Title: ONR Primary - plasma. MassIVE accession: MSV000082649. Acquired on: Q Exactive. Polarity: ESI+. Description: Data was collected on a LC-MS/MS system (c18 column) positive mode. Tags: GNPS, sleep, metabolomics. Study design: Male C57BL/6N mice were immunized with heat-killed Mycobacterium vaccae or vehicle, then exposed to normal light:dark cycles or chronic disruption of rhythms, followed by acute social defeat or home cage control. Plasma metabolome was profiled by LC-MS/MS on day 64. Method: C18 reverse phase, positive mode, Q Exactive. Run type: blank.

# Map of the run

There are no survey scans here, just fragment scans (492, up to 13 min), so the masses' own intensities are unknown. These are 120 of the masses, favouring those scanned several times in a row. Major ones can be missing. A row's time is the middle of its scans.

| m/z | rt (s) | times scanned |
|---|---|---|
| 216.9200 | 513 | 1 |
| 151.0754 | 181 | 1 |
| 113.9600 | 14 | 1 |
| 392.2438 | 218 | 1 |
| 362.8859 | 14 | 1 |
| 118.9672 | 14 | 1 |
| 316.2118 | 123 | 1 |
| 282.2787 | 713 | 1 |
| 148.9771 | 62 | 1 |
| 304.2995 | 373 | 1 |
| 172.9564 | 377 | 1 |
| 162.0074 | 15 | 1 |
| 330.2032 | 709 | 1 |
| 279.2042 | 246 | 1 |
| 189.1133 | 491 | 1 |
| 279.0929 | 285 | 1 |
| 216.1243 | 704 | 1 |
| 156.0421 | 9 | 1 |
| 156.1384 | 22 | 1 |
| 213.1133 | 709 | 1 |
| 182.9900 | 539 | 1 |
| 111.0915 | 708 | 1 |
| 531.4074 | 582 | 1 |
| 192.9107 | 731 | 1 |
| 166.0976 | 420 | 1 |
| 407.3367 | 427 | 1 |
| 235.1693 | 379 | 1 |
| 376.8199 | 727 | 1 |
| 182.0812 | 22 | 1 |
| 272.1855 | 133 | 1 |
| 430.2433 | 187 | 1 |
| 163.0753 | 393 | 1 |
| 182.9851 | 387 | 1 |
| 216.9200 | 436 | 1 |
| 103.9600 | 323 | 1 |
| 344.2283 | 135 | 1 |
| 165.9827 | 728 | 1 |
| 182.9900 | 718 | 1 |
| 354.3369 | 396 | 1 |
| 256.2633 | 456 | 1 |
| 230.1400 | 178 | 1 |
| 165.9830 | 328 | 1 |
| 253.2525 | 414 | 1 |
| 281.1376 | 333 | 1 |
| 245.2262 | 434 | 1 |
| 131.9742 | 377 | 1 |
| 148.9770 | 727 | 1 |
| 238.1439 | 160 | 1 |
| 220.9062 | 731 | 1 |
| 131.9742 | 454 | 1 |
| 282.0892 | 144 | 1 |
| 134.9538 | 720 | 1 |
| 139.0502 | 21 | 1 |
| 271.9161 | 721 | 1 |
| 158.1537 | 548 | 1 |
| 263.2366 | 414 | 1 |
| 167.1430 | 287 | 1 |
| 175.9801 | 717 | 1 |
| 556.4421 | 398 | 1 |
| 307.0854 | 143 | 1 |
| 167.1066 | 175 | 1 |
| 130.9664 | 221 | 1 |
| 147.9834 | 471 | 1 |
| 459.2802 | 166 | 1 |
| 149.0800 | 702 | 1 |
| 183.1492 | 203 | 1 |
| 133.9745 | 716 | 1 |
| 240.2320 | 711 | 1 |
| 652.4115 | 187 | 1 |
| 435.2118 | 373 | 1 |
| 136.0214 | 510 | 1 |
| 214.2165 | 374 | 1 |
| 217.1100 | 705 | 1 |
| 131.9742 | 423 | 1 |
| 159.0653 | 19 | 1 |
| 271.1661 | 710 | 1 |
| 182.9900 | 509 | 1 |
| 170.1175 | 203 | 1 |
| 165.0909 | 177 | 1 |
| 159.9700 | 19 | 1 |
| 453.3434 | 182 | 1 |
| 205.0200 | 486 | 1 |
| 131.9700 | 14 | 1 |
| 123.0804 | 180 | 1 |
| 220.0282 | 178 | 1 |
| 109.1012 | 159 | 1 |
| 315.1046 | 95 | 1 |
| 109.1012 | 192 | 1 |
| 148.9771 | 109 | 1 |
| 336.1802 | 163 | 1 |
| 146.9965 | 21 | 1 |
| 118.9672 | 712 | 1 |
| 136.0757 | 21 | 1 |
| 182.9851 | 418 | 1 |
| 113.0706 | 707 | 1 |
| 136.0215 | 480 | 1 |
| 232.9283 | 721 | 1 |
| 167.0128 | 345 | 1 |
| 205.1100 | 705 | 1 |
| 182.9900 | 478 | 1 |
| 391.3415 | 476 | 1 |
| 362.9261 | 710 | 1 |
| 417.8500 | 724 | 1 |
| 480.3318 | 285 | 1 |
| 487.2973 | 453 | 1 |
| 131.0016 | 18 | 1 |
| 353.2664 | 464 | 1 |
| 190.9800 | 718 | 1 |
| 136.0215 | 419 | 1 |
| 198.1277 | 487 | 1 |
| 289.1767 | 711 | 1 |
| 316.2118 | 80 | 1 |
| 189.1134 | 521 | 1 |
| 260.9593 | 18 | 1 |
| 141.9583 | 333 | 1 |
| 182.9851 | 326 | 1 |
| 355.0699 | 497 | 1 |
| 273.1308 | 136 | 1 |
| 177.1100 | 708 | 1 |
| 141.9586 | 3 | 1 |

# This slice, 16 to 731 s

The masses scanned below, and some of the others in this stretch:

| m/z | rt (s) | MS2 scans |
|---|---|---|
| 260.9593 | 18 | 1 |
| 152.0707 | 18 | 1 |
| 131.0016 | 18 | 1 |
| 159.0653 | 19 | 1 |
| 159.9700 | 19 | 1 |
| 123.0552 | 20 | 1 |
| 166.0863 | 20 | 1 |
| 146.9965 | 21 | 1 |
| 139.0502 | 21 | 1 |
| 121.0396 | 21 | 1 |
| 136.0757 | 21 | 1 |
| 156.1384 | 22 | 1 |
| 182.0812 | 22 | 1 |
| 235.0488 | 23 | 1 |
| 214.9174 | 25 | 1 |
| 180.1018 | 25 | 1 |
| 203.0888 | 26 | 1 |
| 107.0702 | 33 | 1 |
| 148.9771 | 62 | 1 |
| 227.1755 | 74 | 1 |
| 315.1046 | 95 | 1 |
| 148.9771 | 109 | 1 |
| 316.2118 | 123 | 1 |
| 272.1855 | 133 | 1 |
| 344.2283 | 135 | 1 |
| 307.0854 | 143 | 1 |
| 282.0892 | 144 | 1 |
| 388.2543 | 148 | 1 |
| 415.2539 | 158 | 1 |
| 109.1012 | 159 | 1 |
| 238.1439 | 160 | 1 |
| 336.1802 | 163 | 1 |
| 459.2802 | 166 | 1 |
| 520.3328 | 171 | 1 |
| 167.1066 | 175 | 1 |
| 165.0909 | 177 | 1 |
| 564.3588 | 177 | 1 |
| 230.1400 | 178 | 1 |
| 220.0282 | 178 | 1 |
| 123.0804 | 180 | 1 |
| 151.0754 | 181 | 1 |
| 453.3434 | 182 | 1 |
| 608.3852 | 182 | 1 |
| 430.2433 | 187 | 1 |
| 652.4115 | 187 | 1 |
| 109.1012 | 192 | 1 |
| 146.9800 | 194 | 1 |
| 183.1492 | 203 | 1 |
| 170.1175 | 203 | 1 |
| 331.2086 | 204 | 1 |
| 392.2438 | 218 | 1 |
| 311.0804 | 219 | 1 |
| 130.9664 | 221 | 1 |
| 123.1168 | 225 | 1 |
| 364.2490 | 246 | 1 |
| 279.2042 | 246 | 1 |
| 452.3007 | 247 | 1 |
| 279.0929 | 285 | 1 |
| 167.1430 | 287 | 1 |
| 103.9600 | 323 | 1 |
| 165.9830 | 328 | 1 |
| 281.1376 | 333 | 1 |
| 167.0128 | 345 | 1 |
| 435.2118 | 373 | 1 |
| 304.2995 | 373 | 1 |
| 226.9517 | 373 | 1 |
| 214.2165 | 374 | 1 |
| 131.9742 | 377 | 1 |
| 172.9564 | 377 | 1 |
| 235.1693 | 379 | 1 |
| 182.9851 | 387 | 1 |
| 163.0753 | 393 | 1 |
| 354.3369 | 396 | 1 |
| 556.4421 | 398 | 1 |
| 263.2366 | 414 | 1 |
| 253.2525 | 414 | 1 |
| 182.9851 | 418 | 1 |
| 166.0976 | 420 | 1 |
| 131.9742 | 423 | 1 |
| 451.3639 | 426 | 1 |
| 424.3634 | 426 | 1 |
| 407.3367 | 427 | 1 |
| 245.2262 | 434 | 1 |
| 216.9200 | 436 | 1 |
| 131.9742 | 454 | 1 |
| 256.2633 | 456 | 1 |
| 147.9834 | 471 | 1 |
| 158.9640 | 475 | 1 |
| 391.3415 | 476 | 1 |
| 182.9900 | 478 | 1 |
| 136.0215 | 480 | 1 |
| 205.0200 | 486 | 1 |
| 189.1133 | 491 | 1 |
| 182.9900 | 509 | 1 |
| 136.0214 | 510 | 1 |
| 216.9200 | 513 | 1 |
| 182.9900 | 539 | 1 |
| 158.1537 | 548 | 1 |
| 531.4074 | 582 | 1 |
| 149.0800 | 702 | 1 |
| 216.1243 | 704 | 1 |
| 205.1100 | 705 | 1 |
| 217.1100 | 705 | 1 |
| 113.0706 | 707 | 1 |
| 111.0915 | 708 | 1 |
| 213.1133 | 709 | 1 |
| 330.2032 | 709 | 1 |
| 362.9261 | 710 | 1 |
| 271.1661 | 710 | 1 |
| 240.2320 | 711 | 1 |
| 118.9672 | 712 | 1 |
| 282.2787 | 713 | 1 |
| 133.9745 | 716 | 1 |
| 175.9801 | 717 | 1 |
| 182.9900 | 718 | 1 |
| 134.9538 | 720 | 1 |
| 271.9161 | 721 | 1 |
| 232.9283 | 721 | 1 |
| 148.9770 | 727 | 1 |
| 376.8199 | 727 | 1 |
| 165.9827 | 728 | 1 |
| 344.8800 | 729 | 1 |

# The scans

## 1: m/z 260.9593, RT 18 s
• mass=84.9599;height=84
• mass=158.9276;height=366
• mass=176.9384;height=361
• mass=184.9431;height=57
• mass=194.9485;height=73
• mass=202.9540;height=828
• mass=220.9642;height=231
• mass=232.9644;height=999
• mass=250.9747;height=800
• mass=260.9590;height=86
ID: Likely inorganic or metal-containing ion.

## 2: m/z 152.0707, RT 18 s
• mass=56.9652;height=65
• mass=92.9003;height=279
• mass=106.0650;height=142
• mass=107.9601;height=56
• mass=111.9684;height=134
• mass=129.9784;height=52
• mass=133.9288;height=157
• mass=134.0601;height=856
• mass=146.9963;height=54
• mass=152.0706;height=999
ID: C8H10NO2+; most likely C8H9NO2 as [M+H]+. No structure assigned.
Fragment ions:
  m/z 106.0650 C7H8N+ (loss of CH2O2)
  m/z 134.0601 C8H8NO+ (loss of H2O)
  m/z 152.0706 C8H10NO2+ (precursor)

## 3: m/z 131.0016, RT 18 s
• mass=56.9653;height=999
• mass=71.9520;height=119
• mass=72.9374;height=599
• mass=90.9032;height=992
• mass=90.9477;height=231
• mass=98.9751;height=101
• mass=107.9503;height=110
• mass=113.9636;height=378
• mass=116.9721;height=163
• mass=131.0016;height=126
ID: Likely inorganic or metal-containing ion.

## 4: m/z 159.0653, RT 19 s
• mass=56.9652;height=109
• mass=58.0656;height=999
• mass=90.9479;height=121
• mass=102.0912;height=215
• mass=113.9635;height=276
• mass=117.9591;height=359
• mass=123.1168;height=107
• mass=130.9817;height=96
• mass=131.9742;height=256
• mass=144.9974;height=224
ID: Tentative composition C7H11O4+. This spectrum alone may not be enough to confirm it.

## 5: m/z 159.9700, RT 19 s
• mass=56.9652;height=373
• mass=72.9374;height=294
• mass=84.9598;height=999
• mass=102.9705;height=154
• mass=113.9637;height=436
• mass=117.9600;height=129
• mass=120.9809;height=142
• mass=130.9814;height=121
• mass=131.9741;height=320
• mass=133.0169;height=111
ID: Likely inorganic or metal-containing ion.

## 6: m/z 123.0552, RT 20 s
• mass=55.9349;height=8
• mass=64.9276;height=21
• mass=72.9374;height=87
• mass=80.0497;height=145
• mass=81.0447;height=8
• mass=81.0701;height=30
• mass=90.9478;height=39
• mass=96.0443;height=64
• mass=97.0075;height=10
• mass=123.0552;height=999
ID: Likely Nicotinamide, NC(=O)c1cccnc1 (C6H6N2O, [M+H]+). Class: Pyridines and derivatives.
Fragment ions:
  m/z 80.0497 C5H6N+ (loss of HNCO)
  m/z 81.0447 C4H5N2+ (loss of C2H2O)
  m/z 96.0443 C5H6NO+ (loss of HCN)
  m/z 123.0552 C6H7N2O+ (precursor)
Chance of each structure for C6H6N2O [M+H]+:
  Nicotinamide, NC(=O)c1cccnc1, p=0.84
  Isonicotinamide, NC(=O)c1ccncc1, p=0.05
  other, p=0.11

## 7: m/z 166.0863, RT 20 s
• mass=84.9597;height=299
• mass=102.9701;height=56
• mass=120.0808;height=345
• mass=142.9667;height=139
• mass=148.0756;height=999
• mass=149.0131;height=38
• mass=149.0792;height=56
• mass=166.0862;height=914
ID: C9H12NO2+; most likely C9H11NO2 as [M+H]+. No structure assigned. A better scan would help confirm this.
Fragment ions:
  m/z 120.0808 C8H10N+ (loss of CH2O2)
  m/z 148.0756 C9H10NO+ (loss of H2O)
  m/z 166.0862 C9H12NO2+ (precursor)
Chance of each structure for C9H11NO2 [M+H]+:
  Atrolactamide, CC(O)(C(N)=O)c1ccccc1, p=0.13
  other, p=0.87

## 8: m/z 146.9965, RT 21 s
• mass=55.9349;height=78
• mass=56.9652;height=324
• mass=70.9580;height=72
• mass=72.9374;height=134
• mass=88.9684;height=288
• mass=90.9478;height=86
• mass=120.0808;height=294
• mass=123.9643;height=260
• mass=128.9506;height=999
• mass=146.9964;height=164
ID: Likely inorganic or metal-containing ion.

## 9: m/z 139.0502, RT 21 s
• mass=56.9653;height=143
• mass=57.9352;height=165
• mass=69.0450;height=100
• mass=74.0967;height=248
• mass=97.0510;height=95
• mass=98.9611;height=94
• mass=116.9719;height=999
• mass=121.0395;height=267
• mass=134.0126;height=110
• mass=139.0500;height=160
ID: C6H7N2O2+; most likely C6H6N2O2 as [M+H]+. No structure assigned. Much of the strong signal is not assigned to this ion.

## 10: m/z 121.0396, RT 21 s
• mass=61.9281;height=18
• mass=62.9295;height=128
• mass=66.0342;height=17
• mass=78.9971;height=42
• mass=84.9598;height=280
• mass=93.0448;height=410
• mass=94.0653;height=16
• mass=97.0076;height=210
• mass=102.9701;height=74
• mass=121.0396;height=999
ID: Ion formula C6H5N2O+; adduct and structure open.

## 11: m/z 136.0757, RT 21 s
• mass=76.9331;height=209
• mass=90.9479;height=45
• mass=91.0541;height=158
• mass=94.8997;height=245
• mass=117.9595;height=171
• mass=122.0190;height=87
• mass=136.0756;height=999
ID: Ion formula C8H10NO+; adduct and structure open. A better scan would help confirm this.

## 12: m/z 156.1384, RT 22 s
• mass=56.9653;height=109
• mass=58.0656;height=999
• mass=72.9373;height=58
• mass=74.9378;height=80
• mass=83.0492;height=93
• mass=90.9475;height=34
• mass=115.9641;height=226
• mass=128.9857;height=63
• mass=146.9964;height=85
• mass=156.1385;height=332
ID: Likely Triacetonamine, CC1(C)CC(=O)CC(C)(C)N1 (C9H17NO, [M+H]+). Class: Piperidines.
Fragment ions:
  m/z 58.0656 C3H8N+ (loss of C6H10O)
  m/z 83.0492 C5H7O+ (loss of C4H11N)
  m/z 156.1385 C9H18NO+ (precursor)
Chance of each structure for C9H17NO [M+H]+:
  Triacetonamine, CC1(C)CC(=O)CC(C)(C)N1, p=0.83
  other, p=0.17

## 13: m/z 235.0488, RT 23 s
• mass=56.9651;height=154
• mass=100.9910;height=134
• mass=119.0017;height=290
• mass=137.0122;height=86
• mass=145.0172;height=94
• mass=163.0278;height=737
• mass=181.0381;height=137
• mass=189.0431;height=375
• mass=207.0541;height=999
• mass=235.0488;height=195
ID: Likely metal adduct ion.

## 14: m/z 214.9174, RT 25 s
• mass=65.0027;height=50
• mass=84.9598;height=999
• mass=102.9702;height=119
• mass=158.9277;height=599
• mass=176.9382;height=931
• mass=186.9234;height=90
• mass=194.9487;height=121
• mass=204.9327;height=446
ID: Likely inorganic or metal-containing ion.

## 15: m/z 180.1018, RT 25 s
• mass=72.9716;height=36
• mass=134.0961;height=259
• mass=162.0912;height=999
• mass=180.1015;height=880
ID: C10H14NO2+; most likely C10H13NO2 as [M+H]+. No structure assigned.
Fragment ions:
  m/z 134.0961 C9H12N+ (loss of CH2O2)
  m/z 162.0912 C10H12NO+ (loss of H2O)
  m/z 180.1015 C10H14NO2+ (precursor)

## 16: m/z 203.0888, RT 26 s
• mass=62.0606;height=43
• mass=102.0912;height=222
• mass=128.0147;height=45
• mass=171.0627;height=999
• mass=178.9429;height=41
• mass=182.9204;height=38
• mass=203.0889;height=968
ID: Tentative composition C7H16NaO5+.
Fragment ions:
  m/z 171.0627 C6H12NaO4+ (loss of CH4O)
  m/z 203.0889 C7H16NaO5+ (precursor)

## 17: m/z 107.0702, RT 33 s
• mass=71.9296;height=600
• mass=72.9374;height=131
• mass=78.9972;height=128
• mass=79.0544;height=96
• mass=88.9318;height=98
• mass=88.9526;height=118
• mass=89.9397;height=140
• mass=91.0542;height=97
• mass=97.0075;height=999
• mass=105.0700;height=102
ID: Tentative composition C4H11O3+. This spectrum alone may not be enough to confirm it. Much of the strong signal is not assigned to this ion.

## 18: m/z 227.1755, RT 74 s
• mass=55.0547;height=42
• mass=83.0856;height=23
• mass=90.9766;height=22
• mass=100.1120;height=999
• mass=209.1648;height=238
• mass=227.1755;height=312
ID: Ion formula C12H23N2O2+; adduct and structure open.
Fragment ions:
  m/z 55.0547 C4H7+ (loss of C8H16N2O2)
  m/z 100.1120 C6H14N+ (loss of C6H9NO2)
  m/z 209.1648 C12H21N2O+ (loss of H2O)
  m/z 227.1755 C12H23N2O2+ (precursor)

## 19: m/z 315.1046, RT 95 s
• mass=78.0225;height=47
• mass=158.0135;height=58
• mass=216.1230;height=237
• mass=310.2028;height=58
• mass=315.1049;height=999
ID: Tentative composition C12H20NaO8+.

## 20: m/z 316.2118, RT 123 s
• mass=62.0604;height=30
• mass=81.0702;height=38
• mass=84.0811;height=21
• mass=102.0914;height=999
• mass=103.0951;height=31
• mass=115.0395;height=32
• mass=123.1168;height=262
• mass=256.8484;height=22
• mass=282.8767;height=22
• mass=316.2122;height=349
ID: C16H30NO5+; most likely C16H29NO5 as [M+H]+. No structure assigned. Class: Fatty Acyls.
Fragment ions:
  m/z 102.0914 C5H12NO+
  m/z 123.1168 C9H15+ (loss of C7H15NO5)
  m/z 316.2122 C16H30NO5+ (precursor)
Chance of each structure for C16H29NO5 [M+H]+:
  COC(=O)CCC(=O)OCCN1C(C)(C)CC(O)CC1(C)C, p=0.11
  CC1(C)CC(OC(=O)CCCC(=O)O)CC(C)(C)N1CCO (in silico), p=0.03
  COC(=O)CCC(=O)OC1CC(C)(C)N(CCO)C(C)(C)C1 (in silico), p=0.03
  other, p=0.83

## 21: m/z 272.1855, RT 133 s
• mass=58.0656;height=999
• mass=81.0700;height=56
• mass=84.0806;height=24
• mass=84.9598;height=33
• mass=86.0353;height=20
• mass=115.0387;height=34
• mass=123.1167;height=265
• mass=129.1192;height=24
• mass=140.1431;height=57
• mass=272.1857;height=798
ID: C14H26NO4+; most likely C14H25NO4 as [M+H]+. No structure assigned. Class: Fatty Acyls.
Fragment ions:
  m/z 58.0656 C3H8N+
  m/z 81.0700 C6H9+ (loss of C8H17NO4)
  m/z 123.1167 C9H15+ (loss of C5H11NO4)
  m/z 140.1431 C9H18N+ (loss of C5H8O4)
  m/z 272.1857 C14H26NO4+ (precursor)
Chance of each structure for C14H25NO4 [M+H]+:
  COC(=O)CCC(=O)OC1CC(C)(C)NC(C)(C)C1, p=0.25
  CC1(C)CC(OC(=O)CCCC(=O)O)CC(C)(C)N1, p=0.23
  CC(CC(=O)OC1CC(C)(C)NC(C)(C)C1)C(=O)O, p=0.04
  other, p=0.48

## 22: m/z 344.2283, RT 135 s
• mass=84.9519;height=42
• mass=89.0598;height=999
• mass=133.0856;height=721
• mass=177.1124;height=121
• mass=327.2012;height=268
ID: C14H30O8, seen as [M+NH4]+; assigned to heptaethylene glycol, OCCOCCOCCOCCOCCOCCOCCO. Class: Organooxygen compounds.
Fragment ions:
  m/z 89.0598 C4H9O2+
  m/z 133.0856 C6H13O3+
  m/z 177.1124 C8H17O4+
  m/z 327.2012 C14H31O8+ (loss of NH3)
Chance of each structure for C14H30O8 [M+NH4]+:
  heptaethylene glycol, OCCOCCOCCOCCOCCOCCOCCO, p=0.96
  other, p=0.04

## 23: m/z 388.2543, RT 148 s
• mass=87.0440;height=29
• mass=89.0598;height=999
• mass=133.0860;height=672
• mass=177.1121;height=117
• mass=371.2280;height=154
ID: C16H34O9, seen as [M+NH4]+; assigned to Octaethylene glycol, OCCOCCOCCOCCOCCOCCOCCOCCO. Class: Organooxygen compounds.
Fragment ions:
  m/z 89.0598 C4H9O2+
  m/z 133.0860 C6H13O3+
  m/z 177.1121 C8H17O4+
  m/z 371.2280 C16H35O9+ (loss of NH3)
Chance of each structure for C16H34O9 [M+NH4]+:
  Octaethylene glycol, OCCOCCOCCOCCOCCOCCOCCOCCO, p=0.90
  other, p=0.10

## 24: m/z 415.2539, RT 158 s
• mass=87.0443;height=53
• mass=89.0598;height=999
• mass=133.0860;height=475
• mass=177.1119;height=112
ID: C18H38O10, seen as [M+H]+; assigned to Nonaethylene glycol, OCCOCCOCCOCCOCCOCCOCCOCCOCCO.
Fragment ions:
  m/z 87.0443 C4H7O2+
  m/z 89.0598 C4H9O2+
  m/z 133.0860 C6H13O3+
  m/z 177.1119 C8H17O4+
Chance of each structure for C18H38O10 [M+H]+:
  Nonaethylene glycol, OCCOCCOCCOCCOCCOCCOCCOCCOCCO, p=0.92
  other, p=0.08

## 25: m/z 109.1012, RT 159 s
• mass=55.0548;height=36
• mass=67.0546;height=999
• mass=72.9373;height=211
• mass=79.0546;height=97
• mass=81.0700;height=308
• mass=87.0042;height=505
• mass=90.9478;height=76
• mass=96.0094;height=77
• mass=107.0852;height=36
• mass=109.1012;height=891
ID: Ion formula C8H13+; adduct and structure open.
Fragment ions:
  m/z 67.0546 C5H7+ (loss of C3H6)
  m/z 79.0546 C6H7+ (loss of C2H6)
  m/z 81.0700 C6H9+ (loss of C2H4)
  m/z 109.1012 C8H13+ (precursor)

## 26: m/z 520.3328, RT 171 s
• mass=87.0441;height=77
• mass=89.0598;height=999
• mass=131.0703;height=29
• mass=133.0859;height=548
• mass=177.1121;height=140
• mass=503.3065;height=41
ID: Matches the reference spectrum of undecaethylene glycol. Formula C22H46O12, ion [M+NH4]+, structure OCCOCCOCCOCCOCCOCCOCCOCCOCCOCCOCCO.
Fragment ions:
  m/z 87.0441 C4H7O2+
  m/z 89.0598 C4H9O2+
  m/z 131.0703 C6H11O3+
  m/z 133.0859 C6H13O3+
  m/z 177.1121 C8H17O4+
  m/z 503.3065 C22H47O12+ (loss of NH3)

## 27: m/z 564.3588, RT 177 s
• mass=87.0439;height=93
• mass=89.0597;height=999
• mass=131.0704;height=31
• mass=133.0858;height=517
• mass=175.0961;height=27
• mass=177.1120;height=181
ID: C24H50O13, seen as [M+NH4]+. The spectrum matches dodecaethylene glycol, C(O)COCCOCCOCCOCCOCCOCCOCCOCCOCCOCCOCCO (MSI level 2). Stereochemistry is not determined.
Fragment ions:
  m/z 87.0439 C4H7O2+
  m/z 89.0597 C4H9O2+
  m/z 131.0704 C6H11O3+
  m/z 133.0858 C6H13O3+
  m/z 175.0961 C8H15O4+
  m/z 177.1120 C8H17O4+

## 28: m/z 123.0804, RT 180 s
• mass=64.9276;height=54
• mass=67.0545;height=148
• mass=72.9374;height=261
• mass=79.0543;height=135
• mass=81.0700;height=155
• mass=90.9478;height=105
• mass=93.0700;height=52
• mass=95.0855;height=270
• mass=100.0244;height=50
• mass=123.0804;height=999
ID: Ion formula C8H11O+; adduct and structure open.
Fragment ions:
  m/z 67.0545 C5H7+ (loss of C3H4O)
  m/z 79.0543 C6H7+ (loss of C2H4O)
  m/z 81.0700 C6H9+ (loss of C2H2O)
  m/z 93.0700 C7H9+ (loss of CH2O)
  m/z 95.0855 C7H11+ (loss of CO)
  m/z 123.0804 C8H11O+ (precursor)

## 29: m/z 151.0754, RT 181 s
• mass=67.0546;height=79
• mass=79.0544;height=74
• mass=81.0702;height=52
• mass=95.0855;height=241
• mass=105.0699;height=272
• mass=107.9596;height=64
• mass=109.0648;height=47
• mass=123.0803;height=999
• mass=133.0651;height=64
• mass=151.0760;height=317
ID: Ion formula C9H11O2+; adduct and structure open.
Fragment ions:
  m/z 67.0546 C5H7+ (loss of C4H4O2)
  m/z 79.0544 C6H7+ (loss of C3H4O2)
  m/z 81.0702 C6H9+ (loss of C3H2O2)
  m/z 95.0855 C7H11+ (loss of C2O2)
  m/z 105.0699 C8H9+ (loss of CH2O2)
  m/z 109.0648 C7H9O+ (loss of C2H2O)
  m/z 123.0803 C8H11O+ (loss of CO)
  m/z 133.0651 C9H9O+ (loss of H2O)
  m/z 151.0760 C9H11O2+ (precursor)
Chance of each structure for C9H12O3 [M+H-H2O]+:
  4-(cyclopenten-1-yl)-4-oxobutanoic acid, O=C(O)CCC(=O)C1=CCCC1, p=0.12
  3-(4-oxocyclohex-2-en-1-yl)propanoic acid, O=C(O)CCC1C=CC(=O)CC1, p=0.08
  other, p=0.80

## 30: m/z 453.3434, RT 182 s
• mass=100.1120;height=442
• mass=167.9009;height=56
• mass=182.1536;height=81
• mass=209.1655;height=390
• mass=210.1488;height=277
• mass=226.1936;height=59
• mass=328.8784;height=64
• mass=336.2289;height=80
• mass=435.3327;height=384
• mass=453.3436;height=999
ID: Ion formula C24H45N4O4+; adduct and structure open. Class: Lactams.
Fragment ions:
  m/z 100.1120 C6H14N+
  m/z 182.1536 C11H20NO+
  m/z 209.1655 C12H21N2O+
  m/z 210.1488 C12H20NO2+
  m/z 336.2289 C18H30N3O3+ (loss of C6H15NO)
  m/z 435.3327 C24H43N4O3+ (loss of H2O)
  m/z 453.3436 C24H45N4O4+ (precursor)

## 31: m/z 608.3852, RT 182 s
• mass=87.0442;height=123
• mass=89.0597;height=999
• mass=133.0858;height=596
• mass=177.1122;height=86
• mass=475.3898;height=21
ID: Tentative: HO-PEG13-OH (C26H54O14, [M+NH4]+), OCCOCCOCCOCCOCCOCCOCCOCCOCCOCCOCCOCCOCCO, or a close isomer.
Fragment ions:
  m/z 87.0442 C4H7O2+
  m/z 89.0597 C4H9O2+
  m/z 133.0858 C6H13O3+
  m/z 177.1122 C8H17O4+

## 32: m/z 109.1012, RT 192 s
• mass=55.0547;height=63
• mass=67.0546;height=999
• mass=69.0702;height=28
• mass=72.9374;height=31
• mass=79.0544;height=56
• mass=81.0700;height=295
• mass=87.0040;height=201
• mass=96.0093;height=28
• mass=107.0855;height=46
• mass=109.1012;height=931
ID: Ion formula C8H13+; adduct and structure open.
Fragment ions:
  m/z 55.0547 C4H7+ (loss of C4H6)
  m/z 67.0546 C5H7+ (loss of C3H6)
  m/z 79.0544 C6H7+ (loss of C2H6)
  m/z 81.0700 C6H9+ (loss of C2H4)
  m/z 109.1012 C8H13+ (precursor)

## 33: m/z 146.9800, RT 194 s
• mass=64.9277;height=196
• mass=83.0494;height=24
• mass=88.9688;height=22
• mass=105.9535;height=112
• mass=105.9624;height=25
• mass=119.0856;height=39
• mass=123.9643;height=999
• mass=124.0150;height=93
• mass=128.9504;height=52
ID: Likely inorganic or metal-containing ion.

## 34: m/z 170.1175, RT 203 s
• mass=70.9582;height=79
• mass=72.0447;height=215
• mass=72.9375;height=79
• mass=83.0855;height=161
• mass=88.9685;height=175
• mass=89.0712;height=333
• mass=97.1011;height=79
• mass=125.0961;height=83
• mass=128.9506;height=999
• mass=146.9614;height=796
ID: Ion formula C9H16NO2+; adduct and structure open. Much of the strong signal is not assigned to this ion.

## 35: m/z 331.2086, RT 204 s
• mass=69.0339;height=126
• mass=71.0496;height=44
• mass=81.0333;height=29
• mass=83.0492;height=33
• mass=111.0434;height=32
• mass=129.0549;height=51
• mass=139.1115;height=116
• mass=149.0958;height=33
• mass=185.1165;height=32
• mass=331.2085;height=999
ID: Ranked ion formulas (unconfirmed): C15H32NaO6+, score 0.10. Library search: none.

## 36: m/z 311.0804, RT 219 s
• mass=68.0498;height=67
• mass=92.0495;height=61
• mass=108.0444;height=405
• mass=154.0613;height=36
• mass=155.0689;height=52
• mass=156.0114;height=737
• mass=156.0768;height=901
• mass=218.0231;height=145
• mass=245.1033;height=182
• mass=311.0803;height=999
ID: Neutral formula C12H14N4O4S ([M+H]+); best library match Sulfadimethoxine, SMILES COc1cc(NS(=O)(=O)c2ccc(N)cc2)nc(OC)n1. Alternative with the same formula: Sulfadoxine (COc1ncnc(NS(=O)(=O)c2ccc(N)cc2)c1OC). Class: Benzenoids > Benzene and substituted derivatives.
Fragment ions:
  m/z 92.0495 C6H6N+
  m/z 108.0444 C6H6NO+
  m/z 154.0613 C6H8N3O2+ (loss of C6H7NO2S)
  m/z 156.0114 C6H6NO2S+ (loss of C6H9N3O2)
  m/z 156.0768 C6H10N3O2+ (loss of C6H5NO2S)
  m/z 218.0231 C6H8N3O4S+ (loss of C6H7N)
  m/z 245.1033 C12H13N4O2+ (loss of H2O2S)
  m/z 311.0803 C12H15N4O4S+ (precursor)

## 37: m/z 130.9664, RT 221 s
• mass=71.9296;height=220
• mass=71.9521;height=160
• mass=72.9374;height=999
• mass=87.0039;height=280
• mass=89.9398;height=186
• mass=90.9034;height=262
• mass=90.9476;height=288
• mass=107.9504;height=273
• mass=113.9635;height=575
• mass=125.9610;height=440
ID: Likely inorganic or metal-containing ion.

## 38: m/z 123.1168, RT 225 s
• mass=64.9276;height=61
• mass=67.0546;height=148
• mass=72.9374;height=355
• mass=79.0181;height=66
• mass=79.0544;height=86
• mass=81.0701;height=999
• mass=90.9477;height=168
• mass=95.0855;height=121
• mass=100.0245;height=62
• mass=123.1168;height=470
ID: Ion formula C9H15+; adduct and structure open.
Fragment ions:
  m/z 67.0546 C5H7+ (loss of C4H8)
  m/z 79.0544 C6H7+ (loss of C3H8)
  m/z 81.0701 C6H9+ (loss of C3H6)
  m/z 95.0855 C7H11+ (loss of C2H4)
  m/z 123.1168 C9H15+ (precursor)

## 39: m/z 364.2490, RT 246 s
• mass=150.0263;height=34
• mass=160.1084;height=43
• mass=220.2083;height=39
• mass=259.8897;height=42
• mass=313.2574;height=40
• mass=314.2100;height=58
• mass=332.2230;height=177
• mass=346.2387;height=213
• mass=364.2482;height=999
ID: C21H34NO4+; most likely C21H33NO4 as [M+H]+. No structure assigned. Class: Prenol lipids.
Fragment ions:
  m/z 332.2230 C20H30NO3+ (loss of CH4O)
  m/z 346.2387 C21H32NO3+ (loss of H2O)
  m/z 364.2482 C21H34NO4+ (precursor)
Chance of each structure for C21H33NO4 [M+H]+:
  CCN1CC2CCC(OC)C34C2CC(C13)C1(O)CC(O)C2CC4C1C2O (in silico), p=0.06
  COC1CC2(O)C3CC4C5(C)CCC(O)C4(C4CC1C(O)C42)C3N(C)C5 (in silico), p=0.05
  other, p=0.89

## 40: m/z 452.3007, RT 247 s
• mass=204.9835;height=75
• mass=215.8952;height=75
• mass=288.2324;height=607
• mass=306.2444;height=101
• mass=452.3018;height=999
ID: Tentative composition C25H42NO6+.
Fragment ions:
  m/z 288.2324 C19H30NO+ (loss of C6H12O5)
  m/z 452.3018 C25H42NO6+ (precursor)

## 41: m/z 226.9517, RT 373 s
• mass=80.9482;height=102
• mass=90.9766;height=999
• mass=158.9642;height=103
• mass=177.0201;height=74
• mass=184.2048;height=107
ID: Likely salt cluster ion.

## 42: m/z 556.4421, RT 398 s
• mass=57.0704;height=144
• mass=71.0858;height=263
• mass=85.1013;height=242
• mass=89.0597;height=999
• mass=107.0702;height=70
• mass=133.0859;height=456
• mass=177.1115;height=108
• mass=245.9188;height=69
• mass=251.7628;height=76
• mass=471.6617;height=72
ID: Likely Octaethylene glycol monododecyl ether, CCCCCCCCCCCCOCCOCCOCCOCCOCCOCCOCCOCCO or a close isomer (C28H58O9, [M+NH4]+). Class: Organooxygen compounds.
Fragment ions:
  m/z 57.0704 C4H9+
  m/z 71.0858 C5H11+
  m/z 85.1013 C6H13+
  m/z 89.0597 C4H9O2+
  m/z 107.0702 C4H11O3+
  m/z 133.0859 C6H13O3+
  m/z 177.1115 C8H17O4+

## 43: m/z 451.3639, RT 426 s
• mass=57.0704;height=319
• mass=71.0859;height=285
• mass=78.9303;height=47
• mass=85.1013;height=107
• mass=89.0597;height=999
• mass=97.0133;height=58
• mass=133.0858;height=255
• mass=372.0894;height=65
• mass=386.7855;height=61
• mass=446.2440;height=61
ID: [M+H]+ of C24H50O7; a weak lead is Hexaethylene glycol monododecyl ether, CCCCCCCCCCCCOCCOCCOCCOCCOCCOCCO or something close to it. Class: Organooxygen compounds.
Fragment ions:
  m/z 57.0704 C4H9+
  m/z 71.0859 C5H11+
  m/z 85.1013 C6H13+

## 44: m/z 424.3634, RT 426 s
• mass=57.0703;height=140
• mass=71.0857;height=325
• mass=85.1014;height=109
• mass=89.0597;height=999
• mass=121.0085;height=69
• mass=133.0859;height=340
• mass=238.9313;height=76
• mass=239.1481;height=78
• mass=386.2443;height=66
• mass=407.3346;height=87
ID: [M+NH4]+ of C22H46O6; a weak lead is Laureth-5, CCCCCCCCCCCCOCCOCCOCCOCCOCCO or something close to it. Class: Organooxygen compounds.
Fragment ions:
  m/z 57.0703 C4H9+
  m/z 71.0857 C5H11+
  m/z 85.1014 C6H13+
  m/z 239.1481 C10H23O6+ (loss of C12H27N)

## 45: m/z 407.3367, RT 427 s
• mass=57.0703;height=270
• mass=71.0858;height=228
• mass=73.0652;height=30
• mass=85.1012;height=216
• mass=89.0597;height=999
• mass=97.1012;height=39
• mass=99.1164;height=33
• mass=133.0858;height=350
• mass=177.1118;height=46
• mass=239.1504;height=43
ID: Comes out with scan 44, and the two masses fit one molecule, C22H46O6, as [M+NH4]+ there and [M+H]+ here. Putatively Laureth-5 (C22H46O6, [M+H]+): O(CCCCCCCCCCCC)CCOCCOCCOCCOCCO Branching and double-bond position are not determined by this spectrum. Compound class: Organic oxygen compounds > Organooxygen compounds.
Fragment ions:
  m/z 57.0703 C4H9+
  m/z 71.0858 C5H11+
  m/z 73.0652 C4H9O+
  m/z 85.1012 C6H13+
  m/z 97.1012 C7H13+
  m/z 99.1164 C7H15+

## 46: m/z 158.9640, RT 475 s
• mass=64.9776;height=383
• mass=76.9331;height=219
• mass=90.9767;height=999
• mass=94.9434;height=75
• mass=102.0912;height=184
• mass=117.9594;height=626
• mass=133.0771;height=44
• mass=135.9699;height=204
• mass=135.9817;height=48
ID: Likely salt cluster ion.

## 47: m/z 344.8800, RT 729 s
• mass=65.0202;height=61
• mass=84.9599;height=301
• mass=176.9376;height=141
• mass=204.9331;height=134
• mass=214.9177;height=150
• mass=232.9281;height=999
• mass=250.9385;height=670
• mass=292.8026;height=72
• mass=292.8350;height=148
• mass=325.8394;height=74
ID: Likely inorganic or metal-containing ion.

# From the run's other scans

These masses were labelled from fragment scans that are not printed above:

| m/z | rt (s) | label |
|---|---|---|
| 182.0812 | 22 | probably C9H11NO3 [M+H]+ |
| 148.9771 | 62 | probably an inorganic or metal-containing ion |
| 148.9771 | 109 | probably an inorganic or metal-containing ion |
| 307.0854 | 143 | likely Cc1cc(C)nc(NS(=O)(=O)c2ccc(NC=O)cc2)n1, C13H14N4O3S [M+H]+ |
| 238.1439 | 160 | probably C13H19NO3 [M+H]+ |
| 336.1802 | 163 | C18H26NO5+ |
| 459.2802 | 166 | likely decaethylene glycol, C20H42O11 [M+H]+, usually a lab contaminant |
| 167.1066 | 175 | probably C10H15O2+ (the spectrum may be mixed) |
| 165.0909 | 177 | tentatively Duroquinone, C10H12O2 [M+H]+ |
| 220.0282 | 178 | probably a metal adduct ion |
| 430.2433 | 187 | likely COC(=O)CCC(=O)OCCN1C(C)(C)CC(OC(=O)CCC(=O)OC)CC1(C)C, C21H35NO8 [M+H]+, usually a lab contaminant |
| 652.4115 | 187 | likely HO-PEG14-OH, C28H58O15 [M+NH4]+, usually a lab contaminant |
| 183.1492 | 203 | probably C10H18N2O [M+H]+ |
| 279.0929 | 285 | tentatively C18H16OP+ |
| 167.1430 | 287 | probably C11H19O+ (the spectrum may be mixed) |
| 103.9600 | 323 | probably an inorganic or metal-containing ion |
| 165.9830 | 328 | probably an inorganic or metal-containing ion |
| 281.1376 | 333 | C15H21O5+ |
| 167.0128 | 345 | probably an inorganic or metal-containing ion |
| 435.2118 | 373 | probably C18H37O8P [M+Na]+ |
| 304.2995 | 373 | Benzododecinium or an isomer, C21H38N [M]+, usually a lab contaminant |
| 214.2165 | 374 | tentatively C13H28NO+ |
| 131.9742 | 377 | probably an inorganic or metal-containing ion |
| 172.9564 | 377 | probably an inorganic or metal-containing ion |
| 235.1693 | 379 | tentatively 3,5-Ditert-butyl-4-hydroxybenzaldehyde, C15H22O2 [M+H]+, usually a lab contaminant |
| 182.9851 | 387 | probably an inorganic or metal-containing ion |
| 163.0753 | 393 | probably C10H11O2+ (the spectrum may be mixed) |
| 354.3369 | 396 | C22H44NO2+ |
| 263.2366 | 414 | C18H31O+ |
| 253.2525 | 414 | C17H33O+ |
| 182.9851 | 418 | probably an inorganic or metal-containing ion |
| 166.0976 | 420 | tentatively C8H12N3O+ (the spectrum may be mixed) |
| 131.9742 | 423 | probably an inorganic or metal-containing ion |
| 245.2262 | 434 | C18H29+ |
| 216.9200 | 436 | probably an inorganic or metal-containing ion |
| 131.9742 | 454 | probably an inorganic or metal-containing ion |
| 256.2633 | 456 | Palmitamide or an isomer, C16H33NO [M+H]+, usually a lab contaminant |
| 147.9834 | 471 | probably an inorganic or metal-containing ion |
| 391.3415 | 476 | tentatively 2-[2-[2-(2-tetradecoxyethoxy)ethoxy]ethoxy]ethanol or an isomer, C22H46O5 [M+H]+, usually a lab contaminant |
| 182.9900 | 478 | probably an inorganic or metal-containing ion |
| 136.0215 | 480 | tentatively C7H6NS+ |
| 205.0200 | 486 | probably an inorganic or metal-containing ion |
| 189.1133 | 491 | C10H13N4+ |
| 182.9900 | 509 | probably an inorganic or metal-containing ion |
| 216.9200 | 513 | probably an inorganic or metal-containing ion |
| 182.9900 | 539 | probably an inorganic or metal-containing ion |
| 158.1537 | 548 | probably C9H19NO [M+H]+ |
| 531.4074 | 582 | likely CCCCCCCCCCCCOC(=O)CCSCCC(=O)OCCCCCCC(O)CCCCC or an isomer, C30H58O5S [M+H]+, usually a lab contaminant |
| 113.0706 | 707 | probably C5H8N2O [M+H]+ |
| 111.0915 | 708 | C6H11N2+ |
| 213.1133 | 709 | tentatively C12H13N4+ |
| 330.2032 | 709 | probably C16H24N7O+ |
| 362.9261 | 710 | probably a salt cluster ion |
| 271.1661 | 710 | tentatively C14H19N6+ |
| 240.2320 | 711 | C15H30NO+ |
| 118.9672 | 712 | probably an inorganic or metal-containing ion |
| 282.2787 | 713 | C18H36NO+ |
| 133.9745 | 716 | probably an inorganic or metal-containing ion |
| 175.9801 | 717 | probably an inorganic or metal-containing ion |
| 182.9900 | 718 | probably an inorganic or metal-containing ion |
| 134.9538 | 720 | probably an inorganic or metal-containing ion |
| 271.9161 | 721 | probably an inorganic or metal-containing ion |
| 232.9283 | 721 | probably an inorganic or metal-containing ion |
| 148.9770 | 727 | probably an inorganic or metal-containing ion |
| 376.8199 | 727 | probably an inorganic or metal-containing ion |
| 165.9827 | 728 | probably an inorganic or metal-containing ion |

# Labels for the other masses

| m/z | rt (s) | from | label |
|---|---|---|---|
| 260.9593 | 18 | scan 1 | probably an inorganic or metal-containing ion |
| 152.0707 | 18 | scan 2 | probably C8H9NO2 [M+H]+ |
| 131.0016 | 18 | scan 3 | probably an inorganic or metal-containing ion |
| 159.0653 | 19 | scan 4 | tentatively C7H11O4+ |
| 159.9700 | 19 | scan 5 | probably an inorganic or metal-containing ion |
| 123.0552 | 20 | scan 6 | likely Nicotinamide, C6H6N2O [M+H]+ |
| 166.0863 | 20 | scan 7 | probably C9H11NO2 [M+H]+ |
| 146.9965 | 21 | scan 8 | probably an inorganic or metal-containing ion |
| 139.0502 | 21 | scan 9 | probably C6H6N2O2 [M+H]+ (the spectrum may be mixed) |
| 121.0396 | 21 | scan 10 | probably C6H5N2O+ |
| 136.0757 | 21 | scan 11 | probably C8H10NO+ |
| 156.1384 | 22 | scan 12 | likely Triacetonamine, C9H17NO [M+H]+, usually a lab contaminant |
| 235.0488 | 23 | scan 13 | probably a metal adduct ion |
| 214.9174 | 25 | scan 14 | probably an inorganic or metal-containing ion |
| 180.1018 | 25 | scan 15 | probably C10H13NO2 [M+H]+ |
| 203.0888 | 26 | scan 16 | tentatively C7H16NaO5+ |
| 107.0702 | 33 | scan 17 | tentatively C4H11O3+ (the spectrum may be mixed) |
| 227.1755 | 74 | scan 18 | C12H23N2O2+ |
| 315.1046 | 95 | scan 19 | tentatively C12H20NaO8+ |
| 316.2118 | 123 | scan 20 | probably C16H29NO5 [M+H]+ |
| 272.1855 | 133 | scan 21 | probably C14H25NO4 [M+H]+ |
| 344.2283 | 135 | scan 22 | heptaethylene glycol, C14H30O8 [M+NH4]+, usually a lab contaminant |
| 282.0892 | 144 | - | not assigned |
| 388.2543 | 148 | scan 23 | Octaethylene glycol, C16H34O9 [M+NH4]+, usually a lab contaminant |
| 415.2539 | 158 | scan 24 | Nonaethylene glycol, C18H38O10 [M+H]+, usually a lab contaminant |
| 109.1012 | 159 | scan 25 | C8H13+ |
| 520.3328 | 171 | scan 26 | putatively undecaethylene glycol, C22H46O12 [M+NH4]+, usually a lab contaminant |
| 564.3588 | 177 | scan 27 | putatively dodecaethylene glycol, C24H50O13 [M+NH4]+, usually a lab contaminant |
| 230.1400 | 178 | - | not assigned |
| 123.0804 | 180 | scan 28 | C8H11O+ |
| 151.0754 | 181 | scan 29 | C9H11O2+ |
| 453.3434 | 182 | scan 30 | C24H45N4O4+ |
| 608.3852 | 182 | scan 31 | tentatively HO-PEG13-OH or an isomer, C26H54O14 [M+NH4]+, usually a lab contaminant |
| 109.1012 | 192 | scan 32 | C8H13+ |
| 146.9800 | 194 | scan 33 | probably an inorganic or metal-containing ion |
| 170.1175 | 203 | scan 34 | probably C9H16NO2+ (the spectrum may be mixed) |
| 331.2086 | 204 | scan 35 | not assigned |
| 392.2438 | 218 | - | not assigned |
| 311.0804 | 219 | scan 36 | putatively Sulfadimethoxine or an isomer, C12H14N4O4S [M+H]+, often an added standard |
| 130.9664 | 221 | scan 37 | probably an inorganic or metal-containing ion |
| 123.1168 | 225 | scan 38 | C9H15+ |
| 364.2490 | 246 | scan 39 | probably C21H33NO4 [M+H]+ |
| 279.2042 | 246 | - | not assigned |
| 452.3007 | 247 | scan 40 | tentatively C25H42NO6+ |
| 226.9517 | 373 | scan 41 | probably a salt cluster ion |
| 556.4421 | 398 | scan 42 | likely Octaethylene glycol monododecyl ether or an isomer, C28H58O9 [M+NH4]+, usually a lab contaminant |
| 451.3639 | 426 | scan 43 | tentatively Hexaethylene glycol monododecyl ether or an isomer, C24H50O7 [M+H]+, usually a lab contaminant |
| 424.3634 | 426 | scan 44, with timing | probably [M+NH4]+ of the molecule that gives 407.3367 (putatively Laureth-5 or an isomer), usually a lab contaminant |
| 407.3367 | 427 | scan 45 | putatively Laureth-5 or an isomer, C22H46O6 [M+H]+, usually a lab contaminant |
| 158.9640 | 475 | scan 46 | probably a salt cluster ion |
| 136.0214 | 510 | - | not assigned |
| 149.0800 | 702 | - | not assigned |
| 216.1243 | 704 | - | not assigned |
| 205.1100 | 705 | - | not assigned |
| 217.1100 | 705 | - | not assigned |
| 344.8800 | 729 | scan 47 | probably an inorganic or metal-containing ion |

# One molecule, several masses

- At 427 s, 2 masses probably come from one molecule, putatively Laureth-5 or an isomer (C22H46O6), usually a lab contaminant: 407.3367 [M+H]+ and 424.3634 [M+NH4]+.